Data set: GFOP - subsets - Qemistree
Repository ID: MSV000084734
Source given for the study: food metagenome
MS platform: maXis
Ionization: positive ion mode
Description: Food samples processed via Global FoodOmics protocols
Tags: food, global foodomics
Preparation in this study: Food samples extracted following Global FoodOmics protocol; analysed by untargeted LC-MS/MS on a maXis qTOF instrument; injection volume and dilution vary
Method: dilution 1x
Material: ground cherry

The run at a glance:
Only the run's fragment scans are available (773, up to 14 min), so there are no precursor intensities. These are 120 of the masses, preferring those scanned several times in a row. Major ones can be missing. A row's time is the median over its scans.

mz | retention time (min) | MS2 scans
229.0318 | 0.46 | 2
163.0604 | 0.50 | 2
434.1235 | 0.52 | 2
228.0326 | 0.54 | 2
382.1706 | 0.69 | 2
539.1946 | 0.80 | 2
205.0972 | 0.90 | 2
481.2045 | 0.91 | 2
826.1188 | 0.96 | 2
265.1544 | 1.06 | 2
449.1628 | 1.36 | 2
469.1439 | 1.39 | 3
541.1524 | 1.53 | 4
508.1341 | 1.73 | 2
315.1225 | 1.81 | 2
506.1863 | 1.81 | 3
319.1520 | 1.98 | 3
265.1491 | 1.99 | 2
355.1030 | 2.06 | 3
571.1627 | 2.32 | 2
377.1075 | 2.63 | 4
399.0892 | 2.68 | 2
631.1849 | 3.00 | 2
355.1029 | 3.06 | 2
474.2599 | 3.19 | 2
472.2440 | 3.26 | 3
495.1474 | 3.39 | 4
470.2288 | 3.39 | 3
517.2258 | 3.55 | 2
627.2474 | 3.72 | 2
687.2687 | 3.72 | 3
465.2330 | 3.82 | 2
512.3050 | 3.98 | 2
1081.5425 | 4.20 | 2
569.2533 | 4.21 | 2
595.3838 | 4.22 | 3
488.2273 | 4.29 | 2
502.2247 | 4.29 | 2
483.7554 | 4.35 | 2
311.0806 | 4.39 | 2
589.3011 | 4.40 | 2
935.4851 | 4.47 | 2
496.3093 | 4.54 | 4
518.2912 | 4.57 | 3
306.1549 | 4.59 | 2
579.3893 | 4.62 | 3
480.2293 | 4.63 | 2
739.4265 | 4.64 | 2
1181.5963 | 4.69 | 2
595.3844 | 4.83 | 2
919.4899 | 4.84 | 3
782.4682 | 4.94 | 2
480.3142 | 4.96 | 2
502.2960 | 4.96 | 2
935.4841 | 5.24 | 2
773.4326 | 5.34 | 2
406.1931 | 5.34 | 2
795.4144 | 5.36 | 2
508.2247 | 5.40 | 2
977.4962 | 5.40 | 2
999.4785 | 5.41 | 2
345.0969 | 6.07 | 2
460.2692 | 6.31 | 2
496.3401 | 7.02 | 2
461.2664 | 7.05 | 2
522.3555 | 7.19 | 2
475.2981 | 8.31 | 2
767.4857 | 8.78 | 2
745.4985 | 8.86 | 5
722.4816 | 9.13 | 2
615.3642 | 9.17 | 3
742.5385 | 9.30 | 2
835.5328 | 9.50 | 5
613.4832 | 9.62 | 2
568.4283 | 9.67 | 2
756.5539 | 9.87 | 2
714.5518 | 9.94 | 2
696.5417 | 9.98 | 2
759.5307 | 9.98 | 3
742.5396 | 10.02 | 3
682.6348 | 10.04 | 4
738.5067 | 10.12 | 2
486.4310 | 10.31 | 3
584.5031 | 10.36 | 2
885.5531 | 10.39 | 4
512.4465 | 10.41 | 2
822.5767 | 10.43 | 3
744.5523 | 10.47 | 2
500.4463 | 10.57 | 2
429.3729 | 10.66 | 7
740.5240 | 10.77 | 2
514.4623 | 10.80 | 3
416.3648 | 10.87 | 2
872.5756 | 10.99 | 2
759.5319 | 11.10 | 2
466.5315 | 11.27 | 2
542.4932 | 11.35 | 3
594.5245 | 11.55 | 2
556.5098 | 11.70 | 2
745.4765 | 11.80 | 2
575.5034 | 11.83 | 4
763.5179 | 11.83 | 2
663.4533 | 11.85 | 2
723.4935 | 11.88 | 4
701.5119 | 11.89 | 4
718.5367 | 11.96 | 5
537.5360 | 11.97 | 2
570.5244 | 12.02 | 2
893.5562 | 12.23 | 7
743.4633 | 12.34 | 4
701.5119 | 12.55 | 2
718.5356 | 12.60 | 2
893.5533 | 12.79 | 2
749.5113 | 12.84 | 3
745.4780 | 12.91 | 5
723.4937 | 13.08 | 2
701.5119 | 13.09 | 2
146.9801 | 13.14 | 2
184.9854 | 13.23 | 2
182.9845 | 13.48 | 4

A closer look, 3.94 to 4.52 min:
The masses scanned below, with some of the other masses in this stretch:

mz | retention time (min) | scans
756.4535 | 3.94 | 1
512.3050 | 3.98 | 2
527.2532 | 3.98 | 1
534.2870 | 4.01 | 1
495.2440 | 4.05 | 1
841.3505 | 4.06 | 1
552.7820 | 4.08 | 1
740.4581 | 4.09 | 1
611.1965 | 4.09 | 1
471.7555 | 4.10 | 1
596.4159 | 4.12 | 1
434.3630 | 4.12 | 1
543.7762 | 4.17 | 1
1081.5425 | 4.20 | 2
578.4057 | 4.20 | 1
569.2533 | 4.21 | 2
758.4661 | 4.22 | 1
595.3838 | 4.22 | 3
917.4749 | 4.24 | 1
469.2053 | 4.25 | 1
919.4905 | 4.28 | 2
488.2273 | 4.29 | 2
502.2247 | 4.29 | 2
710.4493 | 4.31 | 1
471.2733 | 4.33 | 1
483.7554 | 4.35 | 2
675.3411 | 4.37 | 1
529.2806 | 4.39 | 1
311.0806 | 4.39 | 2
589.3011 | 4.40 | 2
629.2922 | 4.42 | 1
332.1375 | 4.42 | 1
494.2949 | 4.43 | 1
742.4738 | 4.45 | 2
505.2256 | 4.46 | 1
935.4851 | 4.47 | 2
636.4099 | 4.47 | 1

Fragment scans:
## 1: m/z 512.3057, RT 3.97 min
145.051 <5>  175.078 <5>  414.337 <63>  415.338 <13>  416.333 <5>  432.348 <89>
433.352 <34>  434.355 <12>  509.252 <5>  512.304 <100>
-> Ion C27H46NO6S+, likely [M+H]+ of C27H45NO6S; structure open. Confidence 0.93. Likely class: Steroids and steroid derivatives.
Ranked candidates for C27H45NO6S [M+H]+: CC1CCC2N(C1)CC1C3CC4C(CC(O)C5CC(OS(=O)(=O)O)CCC54C)C3CCC1C2(C)O (in silico) 0.15 | other 0.85
Fragment ions: 175.078 = C8H15O2S+ | 414.337 = C27H44NO2+ (H2O4S lost) | 432.348 = C27H46NO3+ (SO3 lost) | 512.304 = C27H46NO6S+ (precursor)

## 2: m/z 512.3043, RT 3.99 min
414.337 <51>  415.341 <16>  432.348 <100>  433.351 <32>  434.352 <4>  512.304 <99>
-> Ion C27H46NO6S+, likely [M+H]+ of C27H45NO6S; structure open. Confidence 0.94. Likely class: Steroids and steroid derivatives.
Ranked candidates for C27H45NO6S [M+H]+: CC1CCC2N(C1)CC1C3CC4C(CC(O)C5CC(OS(=O)(=O)O)CCC54C)C3CCC1C2(C)O (in silico) 0.15 | other 0.85
Fragment ions: 414.337 = C27H44NO2+ (H2O4S lost) | 432.348 = C27H46NO3+ (SO3 lost) | 512.304 = C27H46NO6S+ (precursor)

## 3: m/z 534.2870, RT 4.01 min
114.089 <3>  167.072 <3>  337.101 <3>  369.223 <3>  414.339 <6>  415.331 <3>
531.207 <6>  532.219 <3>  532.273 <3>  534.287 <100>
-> Comes out with scan 1, and the two masses fit one molecule, C27H45NO6S, as [M+H]+ there and [M+Na]+ here. The ion is then C27H45NNaO6S+.

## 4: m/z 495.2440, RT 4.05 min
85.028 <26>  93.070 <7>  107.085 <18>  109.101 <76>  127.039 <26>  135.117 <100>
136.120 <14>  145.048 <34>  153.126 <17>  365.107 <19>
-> Ion formula C22H39O12+; adduct and structure open. Confidence 0.98.
Fragment ions: 85.028 = C4H5O2+ | 93.070 = C7H9+ | 107.085 = C8H11+ | 109.101 = C8H13+ | 127.039 = C6H7O3+ | 135.117 = C10H15+ | 365.107 = C14H21O11+

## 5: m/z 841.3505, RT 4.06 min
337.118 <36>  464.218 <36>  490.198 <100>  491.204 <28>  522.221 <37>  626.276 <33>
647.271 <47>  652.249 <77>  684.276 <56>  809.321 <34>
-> [M+H]+ of C41H52N4O15; a weak lead is COC(=O)C1C(=O)c2c([nH]c(Cc3[nH]c(C=O)c(C)c3CCOC3OC(CO)C(O)C(O)C3O)c2C)C1c1[nH]c(CC2NC(=O)C(C(O)CO)=C2C)c(C)c1CCC(=O)O or something close to it. Confidence 0.69. Likely class: Tetrapyrroles and derivatives.
Fragment ions: 337.118 = C19H17N2O4+ | 464.218 = C26H30N3O5+ | 490.198 = C27H28N3O6+ | 522.221 = C25H34N2O10+• | 652.249 = C33H38N3O11+ | 684.276 = C34H42N3O12+ | 809.321 = C40H49N4O14+ (CH4O lost)

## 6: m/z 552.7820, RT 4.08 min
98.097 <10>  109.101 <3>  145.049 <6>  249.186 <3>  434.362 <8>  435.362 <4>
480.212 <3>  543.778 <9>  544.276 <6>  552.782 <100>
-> Small ions: 109.101 C8H13+, 98.097 C6H12N+.

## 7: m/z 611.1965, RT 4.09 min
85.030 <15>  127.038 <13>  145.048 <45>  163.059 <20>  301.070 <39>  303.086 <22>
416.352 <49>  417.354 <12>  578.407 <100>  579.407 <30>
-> Tentative composition C28H35O15+. Much of the strong signal is not assigned to this ion.

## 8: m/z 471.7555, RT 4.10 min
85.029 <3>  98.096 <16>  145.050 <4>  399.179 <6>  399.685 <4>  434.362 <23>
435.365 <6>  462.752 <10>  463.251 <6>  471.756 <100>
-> Small ions: 98.096 C6H12N+.

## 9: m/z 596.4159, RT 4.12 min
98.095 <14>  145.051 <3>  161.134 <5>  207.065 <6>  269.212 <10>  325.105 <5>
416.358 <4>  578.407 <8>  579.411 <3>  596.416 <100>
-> Tentative composition C33H58NO8+.

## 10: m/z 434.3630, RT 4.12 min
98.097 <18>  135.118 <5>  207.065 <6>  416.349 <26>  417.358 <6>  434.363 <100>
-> Tentative composition C27H48NO3+.

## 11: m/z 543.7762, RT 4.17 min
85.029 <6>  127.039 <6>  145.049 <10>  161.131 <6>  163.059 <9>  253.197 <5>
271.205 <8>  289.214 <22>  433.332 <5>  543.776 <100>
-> Small ions: 127.039 C6H7O3+.

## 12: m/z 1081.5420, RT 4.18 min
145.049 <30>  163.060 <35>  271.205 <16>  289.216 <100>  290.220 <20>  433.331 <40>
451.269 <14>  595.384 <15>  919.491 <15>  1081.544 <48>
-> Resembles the [M+H-H2O]+ spectrum of Tomatoside A (CC(CCC1(O)OC2CC3C4CCC5CC(OC6OC(CO)C(OC7OC(CO)C(O)C(O)C7OC7OC(CO)C(O)C(O)C7O)C(O)C6O)CCC5(C)C4CCC3(C)C2C1C)COC1OC(CO)C(O)C(O)C1O, m/z 1065.5476); the precursor differs by +O. Ion formula C51H85O24+. Treat the relationship as a lead only.
Fragment ions: 145.049 = C6H9O4+ | 163.060 = C6H11O5+ | 271.205 = C19H27O+ | 289.216 = C19H29O2+ | 433.331 = C27H45O4+ | 451.269 = C25H39O7+ | 595.384 = C33H55O9+ | 1081.544 = C51H85O24+ (precursor)

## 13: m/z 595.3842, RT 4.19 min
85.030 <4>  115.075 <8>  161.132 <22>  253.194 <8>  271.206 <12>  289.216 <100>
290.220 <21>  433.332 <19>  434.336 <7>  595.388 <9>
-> Ion C33H55O9+, likely [M+H]+ of C33H54O9; structure open. Confidence 0.92. Likely class: Steroids and steroid derivatives.
Fragment ions: 115.075 = C6H11O2+ | 161.132 = C12H17+ | 253.194 = C19H25+ | 271.206 = C19H27O+ | 289.216 = C19H29O2+ | 433.332 = C27H45O4+ | 595.388 = C33H55O9+ (precursor)

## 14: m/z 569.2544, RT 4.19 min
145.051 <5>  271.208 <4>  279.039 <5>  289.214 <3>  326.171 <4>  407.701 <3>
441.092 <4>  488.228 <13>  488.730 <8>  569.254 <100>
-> Small ions: 145.051 C7H5N4+.

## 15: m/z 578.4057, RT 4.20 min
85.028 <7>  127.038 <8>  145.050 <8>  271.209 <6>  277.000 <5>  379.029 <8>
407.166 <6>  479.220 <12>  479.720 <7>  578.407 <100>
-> Ion formula C33H56NO7+; adduct and structure open. A better scan would help confirm this.

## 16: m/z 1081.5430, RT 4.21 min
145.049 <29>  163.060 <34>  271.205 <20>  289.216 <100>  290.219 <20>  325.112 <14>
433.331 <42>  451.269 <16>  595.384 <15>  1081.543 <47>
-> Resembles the [M+H-H2O]+ spectrum of Tomatoside A (CC(CCC1(O)OC2CC3C4CCC5CC(OC6OC(CO)C(OC7OC(CO)C(O)C(O)C7OC7OC(CO)C(O)C(O)C7O)C(O)C6O)CCC5(C)C4CCC3(C)C2C1C)COC1OC(CO)C(O)C(O)C1O, m/z 1065.5476); the precursor differs by +O. That gives C51H85O24+. The link is tentative.
Fragment ions: 145.049 = C6H9O4+ | 163.060 = C6H11O5+ | 289.216 = C19H29O2+ | 325.112 = C12H21O10+ | 433.331 = C27H45O4+ | 451.269 = C25H39O7+ | 595.384 = C33H55O9+ | 1081.543 = C51H85O24+ (precursor)

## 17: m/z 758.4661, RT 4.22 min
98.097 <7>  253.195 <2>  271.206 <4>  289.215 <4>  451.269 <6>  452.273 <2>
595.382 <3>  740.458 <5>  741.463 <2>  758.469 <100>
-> Small ions: 98.097 C6H12N+.

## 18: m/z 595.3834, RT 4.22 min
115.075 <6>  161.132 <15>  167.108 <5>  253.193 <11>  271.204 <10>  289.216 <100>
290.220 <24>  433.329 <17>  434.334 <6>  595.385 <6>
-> Ion C33H55O9+, likely [M+H]+ of C33H54O9; structure open. Confidence 0.93. Likely class: Steroids and steroid derivatives.
Fragment ions: 115.075 = C6H11O2+ | 161.132 = C12H17+ | 289.216 = C19H29O2+ | 595.385 = C33H55O9+ (precursor)

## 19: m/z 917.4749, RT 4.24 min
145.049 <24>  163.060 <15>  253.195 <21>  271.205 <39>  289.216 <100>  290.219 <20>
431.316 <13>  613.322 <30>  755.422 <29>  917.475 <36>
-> Ion formula C45H73O19+; adduct and structure open. Confidence 1.00. Likely class: Steroids and steroid derivatives.
Fragment ions: 145.049 = C6H9O4+ | 163.060 = C6H11O5+ | 253.195 = C19H25+ | 271.205 = C19H27O+ | 289.216 = C19H29O2+ | 431.316 = C27H43O4+ | 613.322 = C31H49O12+ | 755.422 = C39H63O14+ | 917.475 = C45H73O19+ (precursor)

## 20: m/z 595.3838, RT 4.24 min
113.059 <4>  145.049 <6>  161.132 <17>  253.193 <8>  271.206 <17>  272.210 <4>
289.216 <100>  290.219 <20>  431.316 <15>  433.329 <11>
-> Ion C33H55O9+, likely [M+H]+ of C33H54O9; structure open. Confidence 0.91. Likely class: Steroids and steroid derivatives.
Fragment ions: 113.059 = C6H9O2+ | 145.049 = C6H9O4+ | 161.132 = C12H17+ | 271.206 = C19H27O+ | 289.216 = C19H29O2+ | 431.316 = C27H43O4+

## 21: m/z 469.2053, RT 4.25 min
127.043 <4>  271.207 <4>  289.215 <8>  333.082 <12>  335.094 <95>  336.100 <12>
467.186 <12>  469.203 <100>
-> Tentative composition C21H34NaO10+. Confidence 0.73.
Fragment ions: 289.215 = C17H30NaO2+ | 333.082 = C13H17O10+ | 335.094 = C11H20NaO10+ | 469.203 = C21H34NaO10+ (precursor)

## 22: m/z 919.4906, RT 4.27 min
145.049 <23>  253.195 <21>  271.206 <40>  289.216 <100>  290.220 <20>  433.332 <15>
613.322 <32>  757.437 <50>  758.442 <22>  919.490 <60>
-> Ion formula C45H75O19+; adduct and structure open. Confidence 0.95. Likely class: Steroids and steroid derivatives.
Fragment ions: 145.049 = C6H9O4+ | 253.195 = C19H25+ | 271.206 = C19H27O+ | 289.216 = C19H29O2+ | 433.332 = C27H45O4+ | 613.322 = C31H49O12+ | 757.437 = C39H65O14+ | 919.490 = C45H75O19+ (precursor)

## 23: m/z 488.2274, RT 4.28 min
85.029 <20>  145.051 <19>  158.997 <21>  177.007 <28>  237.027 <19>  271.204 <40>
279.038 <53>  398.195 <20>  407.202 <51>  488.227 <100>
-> Small ions: 145.051 C7H5N4+.

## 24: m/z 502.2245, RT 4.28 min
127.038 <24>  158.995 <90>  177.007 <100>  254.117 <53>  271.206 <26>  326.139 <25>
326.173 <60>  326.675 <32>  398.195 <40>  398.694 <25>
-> Unknown.

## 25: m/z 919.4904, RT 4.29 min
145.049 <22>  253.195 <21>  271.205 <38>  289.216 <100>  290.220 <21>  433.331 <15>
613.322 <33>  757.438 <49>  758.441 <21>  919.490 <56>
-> Ion formula C45H75O19+; adduct and structure open. Confidence 0.95. Likely class: Steroids and steroid derivatives.
Fragment ions: 145.049 = C6H9O4+ | 253.195 = C19H25+ | 271.205 = C19H27O+ | 289.216 = C19H29O2+ | 433.331 = C27H45O4+ | 613.322 = C31H49O12+ | 757.438 = C39H65O14+ | 919.490 = C45H75O19+ (precursor)

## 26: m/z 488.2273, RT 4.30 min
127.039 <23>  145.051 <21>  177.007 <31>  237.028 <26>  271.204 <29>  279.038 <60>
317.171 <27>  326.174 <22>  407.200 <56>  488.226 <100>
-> Losses from the precursor: C6H10O5 to 326.174. Small ions: 145.051 C7H5N4+, 127.039 C6H7O3+.

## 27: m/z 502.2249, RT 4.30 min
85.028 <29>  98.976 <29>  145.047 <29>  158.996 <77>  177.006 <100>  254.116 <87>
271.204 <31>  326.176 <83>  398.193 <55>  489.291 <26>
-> Small ions: 85.028 C4H5O2+.

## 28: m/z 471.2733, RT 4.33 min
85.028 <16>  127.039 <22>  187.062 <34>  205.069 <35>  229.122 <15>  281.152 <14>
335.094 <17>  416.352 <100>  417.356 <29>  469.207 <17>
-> Small ions: 127.039 C6H7O3+, 85.028 C4H5O2+.

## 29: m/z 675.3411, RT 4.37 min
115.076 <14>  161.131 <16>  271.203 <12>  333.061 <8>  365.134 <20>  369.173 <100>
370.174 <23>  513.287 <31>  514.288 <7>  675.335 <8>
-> Losses from the precursor: C6H10O5 to 513.287.

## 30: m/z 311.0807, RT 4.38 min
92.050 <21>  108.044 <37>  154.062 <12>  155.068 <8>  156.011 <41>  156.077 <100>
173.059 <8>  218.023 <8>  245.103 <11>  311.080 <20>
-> Likely Sulfadimethoxine, COc1cc(NS(=O)(=O)c2ccc(N)cc2)nc(OC)n1 (C12H14N4O4S, [M+H]+). Confidence 0.79. Likely class: Benzene and substituted derivatives.
Ranked candidates for C12H14N4O4S [M+H]+: Sulfadimethoxine, COc1cc(NS(=O)(=O)c2ccc(N)cc2)nc(OC)n1 0.79 | sulphamoprine, COc1cc(OC)nc(NS(=O)(=O)c2ccc(N)cc2)n1 0.09 | Sulfadoxine, COc1ncnc(NS(=O)(=O)c2ccc(N)cc2)c1OC 0.05 | other 0.07
Fragment ions: 92.050 = C6H6N+ (piece *c1ccc(N)cc1) | 108.044 = C6H6NO+ | 154.062 = C6H8N3O2+ (piece *Nc1cc(OC)nc(OC)n1) | 156.011 = C6H6NO2S+ (piece *S(=O)(=O)c1ccc(N)cc1) | 156.077 = C6H10N3O2+ (piece *Nc1cc(OC)nc(OC)n1) | 218.023 = C6H8N3O4S+ (piece *S(=O)(=O)Nc1cc(OC)nc(OC)n1) | 245.103 = C12H13N4O2+ (H2O2S lost) | 311.080 = C12H15N4O4S+ (precursor)

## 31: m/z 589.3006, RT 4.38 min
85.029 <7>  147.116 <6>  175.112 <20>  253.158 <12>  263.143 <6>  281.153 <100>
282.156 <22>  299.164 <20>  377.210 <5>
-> Ion C32H45O10+, likely [M+H]+ of C32H44O10; structure open. Confidence 0.82. Likely class: Steroids and steroid derivatives.
Fragment ions: 85.029 = C4H5O2+ | 147.116 = C11H15+ | 175.112 = C12H15O+ | 253.158 = C18H21O+ | 263.143 = C19H19O+ | 281.153 = C19H21O2+ | 299.164 = C19H23O3+ | 377.210 = C25H29O3+

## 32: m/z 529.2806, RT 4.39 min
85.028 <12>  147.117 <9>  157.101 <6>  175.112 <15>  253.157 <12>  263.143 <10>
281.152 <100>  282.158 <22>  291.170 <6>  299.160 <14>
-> Tentative composition C30H41O8+. Confidence 0.64.
Fragment ions: 85.028 = C4H5O2+ | 147.117 = C11H15+ | 157.101 = C12H13+ | 175.112 = C12H15O+ | 263.143 = C19H19O+ | 281.152 = C19H21O2+

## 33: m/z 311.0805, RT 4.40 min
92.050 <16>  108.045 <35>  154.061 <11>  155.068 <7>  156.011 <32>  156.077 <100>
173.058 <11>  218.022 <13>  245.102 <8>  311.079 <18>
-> Likely Sulfadimethoxine, COc1cc(NS(=O)(=O)c2ccc(N)cc2)nc(OC)n1 (C12H14N4O4S, [M+H]+). Confidence 0.78. Likely class: Benzene and substituted derivatives.
Ranked candidates for C12H14N4O4S [M+H]+: Sulfadimethoxine, COc1cc(NS(=O)(=O)c2ccc(N)cc2)nc(OC)n1 0.78 | sulphamoprine, COc1cc(OC)nc(NS(=O)(=O)c2ccc(N)cc2)n1 0.09 | Sulfadoxine, COc1ncnc(NS(=O)(=O)c2ccc(N)cc2)c1OC 0.05 | other 0.08
Fragment ions: 92.050 = C6H6N+ (piece *c1ccc(N)cc1) | 108.045 = C6H6NO+ | 154.061 = C6H8N3O2+ (piece *Nc1cc(OC)nc(OC)n1) | 156.011 = C6H6NO2S+ (piece *S(=O)(=O)c1ccc(N)cc1) | 156.077 = C6H10N3O2+ (piece *Nc1cc(OC)nc(OC)n1) | 173.058 = C9H7N3O+• | 218.022 = C6H8N3O4S+ (piece *S(=O)(=O)Nc1cc(OC)nc(OC)n1) | 311.079 = C12H15N4O4S+ (precursor)

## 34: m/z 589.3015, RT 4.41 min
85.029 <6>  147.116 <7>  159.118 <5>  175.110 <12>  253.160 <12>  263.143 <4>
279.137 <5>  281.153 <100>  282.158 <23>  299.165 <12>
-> Ion C32H45O10+, likely [M+H]+ of C32H44O10; structure open. Confidence 0.81. Likely class: Steroids and steroid derivatives.
Fragment ions: 85.029 = C4H5O2+ | 147.116 = C11H15+ | 159.118 = C12H15+ | 263.143 = C19H19O+ | 279.137 = C19H19O2+ | 281.153 = C19H21O2+ | 299.165 = C19H23O3+

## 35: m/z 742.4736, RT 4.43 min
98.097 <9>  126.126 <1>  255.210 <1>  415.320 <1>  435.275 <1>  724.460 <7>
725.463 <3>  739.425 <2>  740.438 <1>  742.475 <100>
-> Tentative composition C39H68NO12+. Confidence 0.55.
Fragment ions: 98.097 = C6H12N+ | 255.210 = C19H27+ | 415.320 = C27H43O3+ | 435.275 = C25H39O6+ | 724.460 = C39H66NO11+ (H2O lost) | 742.475 = C39H68NO12+ (precursor)

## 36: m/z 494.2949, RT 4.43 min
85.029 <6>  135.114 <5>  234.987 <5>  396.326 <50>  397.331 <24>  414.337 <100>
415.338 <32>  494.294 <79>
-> Ion C27H44NO5S+, likely [M+H]+ of C27H43NO5S; structure open. Confidence 0.81.
Fragment ions: 85.029 = C4H5O2+ | 396.326 = C27H42NO+ (H2O4S lost) | 414.337 = C27H44NO2+ (SO3 lost) | 494.294 = C27H44NO5S+ (precursor)

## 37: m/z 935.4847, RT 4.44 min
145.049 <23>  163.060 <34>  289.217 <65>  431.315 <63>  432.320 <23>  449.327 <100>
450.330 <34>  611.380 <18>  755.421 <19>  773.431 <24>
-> Ion C45H75O20+, likely [M+H]+ of C45H74O20; structure open. Confidence 0.75. Likely class: Steroids and steroid derivatives.
Fragment ions: 145.049 = C6H9O4+ | 163.060 = C6H11O5+ | 289.217 = C19H29O2+ | 431.315 = C27H43O4+ | 449.327 = C27H45O5+ | 611.380 = C33H55O10+ | 755.421 = C39H63O14+ | 773.431 = C39H65O15+

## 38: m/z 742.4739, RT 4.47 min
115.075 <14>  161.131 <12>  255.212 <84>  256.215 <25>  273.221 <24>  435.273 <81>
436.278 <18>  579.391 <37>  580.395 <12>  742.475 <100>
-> Ion formula C39H68NO12+; adduct and structure open. Confidence 0.92.
Fragment ions: 115.075 = C6H11O2+ | 255.212 = C19H27+ | 273.221 = C19H29O+ | 435.273 = C25H39O6+ | 579.391 = C36H53NO5+• | 742.475 = C39H68NO12+ (precursor)

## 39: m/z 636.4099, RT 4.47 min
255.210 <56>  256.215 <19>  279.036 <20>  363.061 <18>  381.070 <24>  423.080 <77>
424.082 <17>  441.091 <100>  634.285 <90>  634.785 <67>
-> Ion formula C35H58NO9+; adduct and structure open. A better scan would help confirm this. Much of the strong signal is not assigned to this ion.

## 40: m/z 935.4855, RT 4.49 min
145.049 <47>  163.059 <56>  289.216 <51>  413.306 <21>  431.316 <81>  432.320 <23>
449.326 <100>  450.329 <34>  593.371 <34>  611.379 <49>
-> Ion C45H75O20+, likely [M+H]+ of C45H74O20; structure open. Confidence 0.76. Likely class: Steroids and steroid derivatives.
Fragment ions: 145.049 = C6H9O4+ | 163.059 = C6H11O5+ | 289.216 = C19H29O2+ | 413.306 = C27H41O3+ | 431.316 = C27H43O4+ | 449.326 = C27H45O5+ | 611.379 = C33H55O10+

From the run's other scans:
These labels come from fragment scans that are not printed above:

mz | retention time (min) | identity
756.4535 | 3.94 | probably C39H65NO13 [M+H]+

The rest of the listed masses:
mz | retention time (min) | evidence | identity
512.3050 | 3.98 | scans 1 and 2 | probably C27H45NO6S [M+H]+
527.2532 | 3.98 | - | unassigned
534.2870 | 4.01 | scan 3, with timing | probably [M+Na]+ of the molecule that gives 512.3050 (C27H45NO6S)
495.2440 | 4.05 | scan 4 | C22H39O12+
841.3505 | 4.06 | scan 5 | tentatively COC(=O)C1C(=O)c2c([nH]c(Cc3[nH]c(C=O)c(C)c3CCOC3OC(CO)C(O)C(O)C3O)c2C)C1c1[nH]c(CC2NC(=O)C(C(O)CO)=C2C)c(C)c1CCC(=O)O or an isomer, C41H52N4O15 [M+H]+
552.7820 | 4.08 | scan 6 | unassigned
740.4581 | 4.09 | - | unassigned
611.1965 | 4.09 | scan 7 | tentatively C28H35O15+ (the spectrum may be mixed)
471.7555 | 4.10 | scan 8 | unassigned
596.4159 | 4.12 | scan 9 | tentatively C33H58NO8+
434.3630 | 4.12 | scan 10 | tentatively C27H48NO3+
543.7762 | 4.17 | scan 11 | unassigned
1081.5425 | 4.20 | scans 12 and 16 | C51H85O24+
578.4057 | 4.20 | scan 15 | probably C33H56NO7+
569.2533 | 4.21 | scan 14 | unassigned
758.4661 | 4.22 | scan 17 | unassigned
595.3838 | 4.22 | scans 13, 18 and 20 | probably C33H54O9 [M+H]+
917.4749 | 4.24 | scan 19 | C45H73O19+
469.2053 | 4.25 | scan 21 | tentatively C21H34NaO10+
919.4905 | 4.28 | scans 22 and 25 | C45H75O19+
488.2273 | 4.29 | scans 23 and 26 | unassigned
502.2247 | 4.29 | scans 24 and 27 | unassigned
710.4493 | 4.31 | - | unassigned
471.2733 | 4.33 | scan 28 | unassigned
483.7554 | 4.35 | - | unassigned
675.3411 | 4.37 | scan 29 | unassigned
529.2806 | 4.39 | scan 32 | tentatively C30H41O8+
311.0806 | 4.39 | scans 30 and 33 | likely Sulfadimethoxine, C12H14N4O4S [M+H]+, often an added standard
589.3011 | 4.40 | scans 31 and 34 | probably C32H44O10 [M+H]+
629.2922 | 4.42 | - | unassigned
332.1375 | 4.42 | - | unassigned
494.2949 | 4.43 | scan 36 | probably C27H43NO5S [M+H]+
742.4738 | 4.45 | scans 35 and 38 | tentatively C39H68NO12+
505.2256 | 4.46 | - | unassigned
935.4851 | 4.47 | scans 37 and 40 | probably C45H74O20 [M+H]+
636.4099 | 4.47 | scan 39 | probably C35H58NO9+ (the spectrum may be mixed)

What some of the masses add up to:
- At 3.98 min, 2 masses probably come from one molecule, C27H45NO6S: 512.3050 [M+H]+ and 534.2870 [M+Na]+.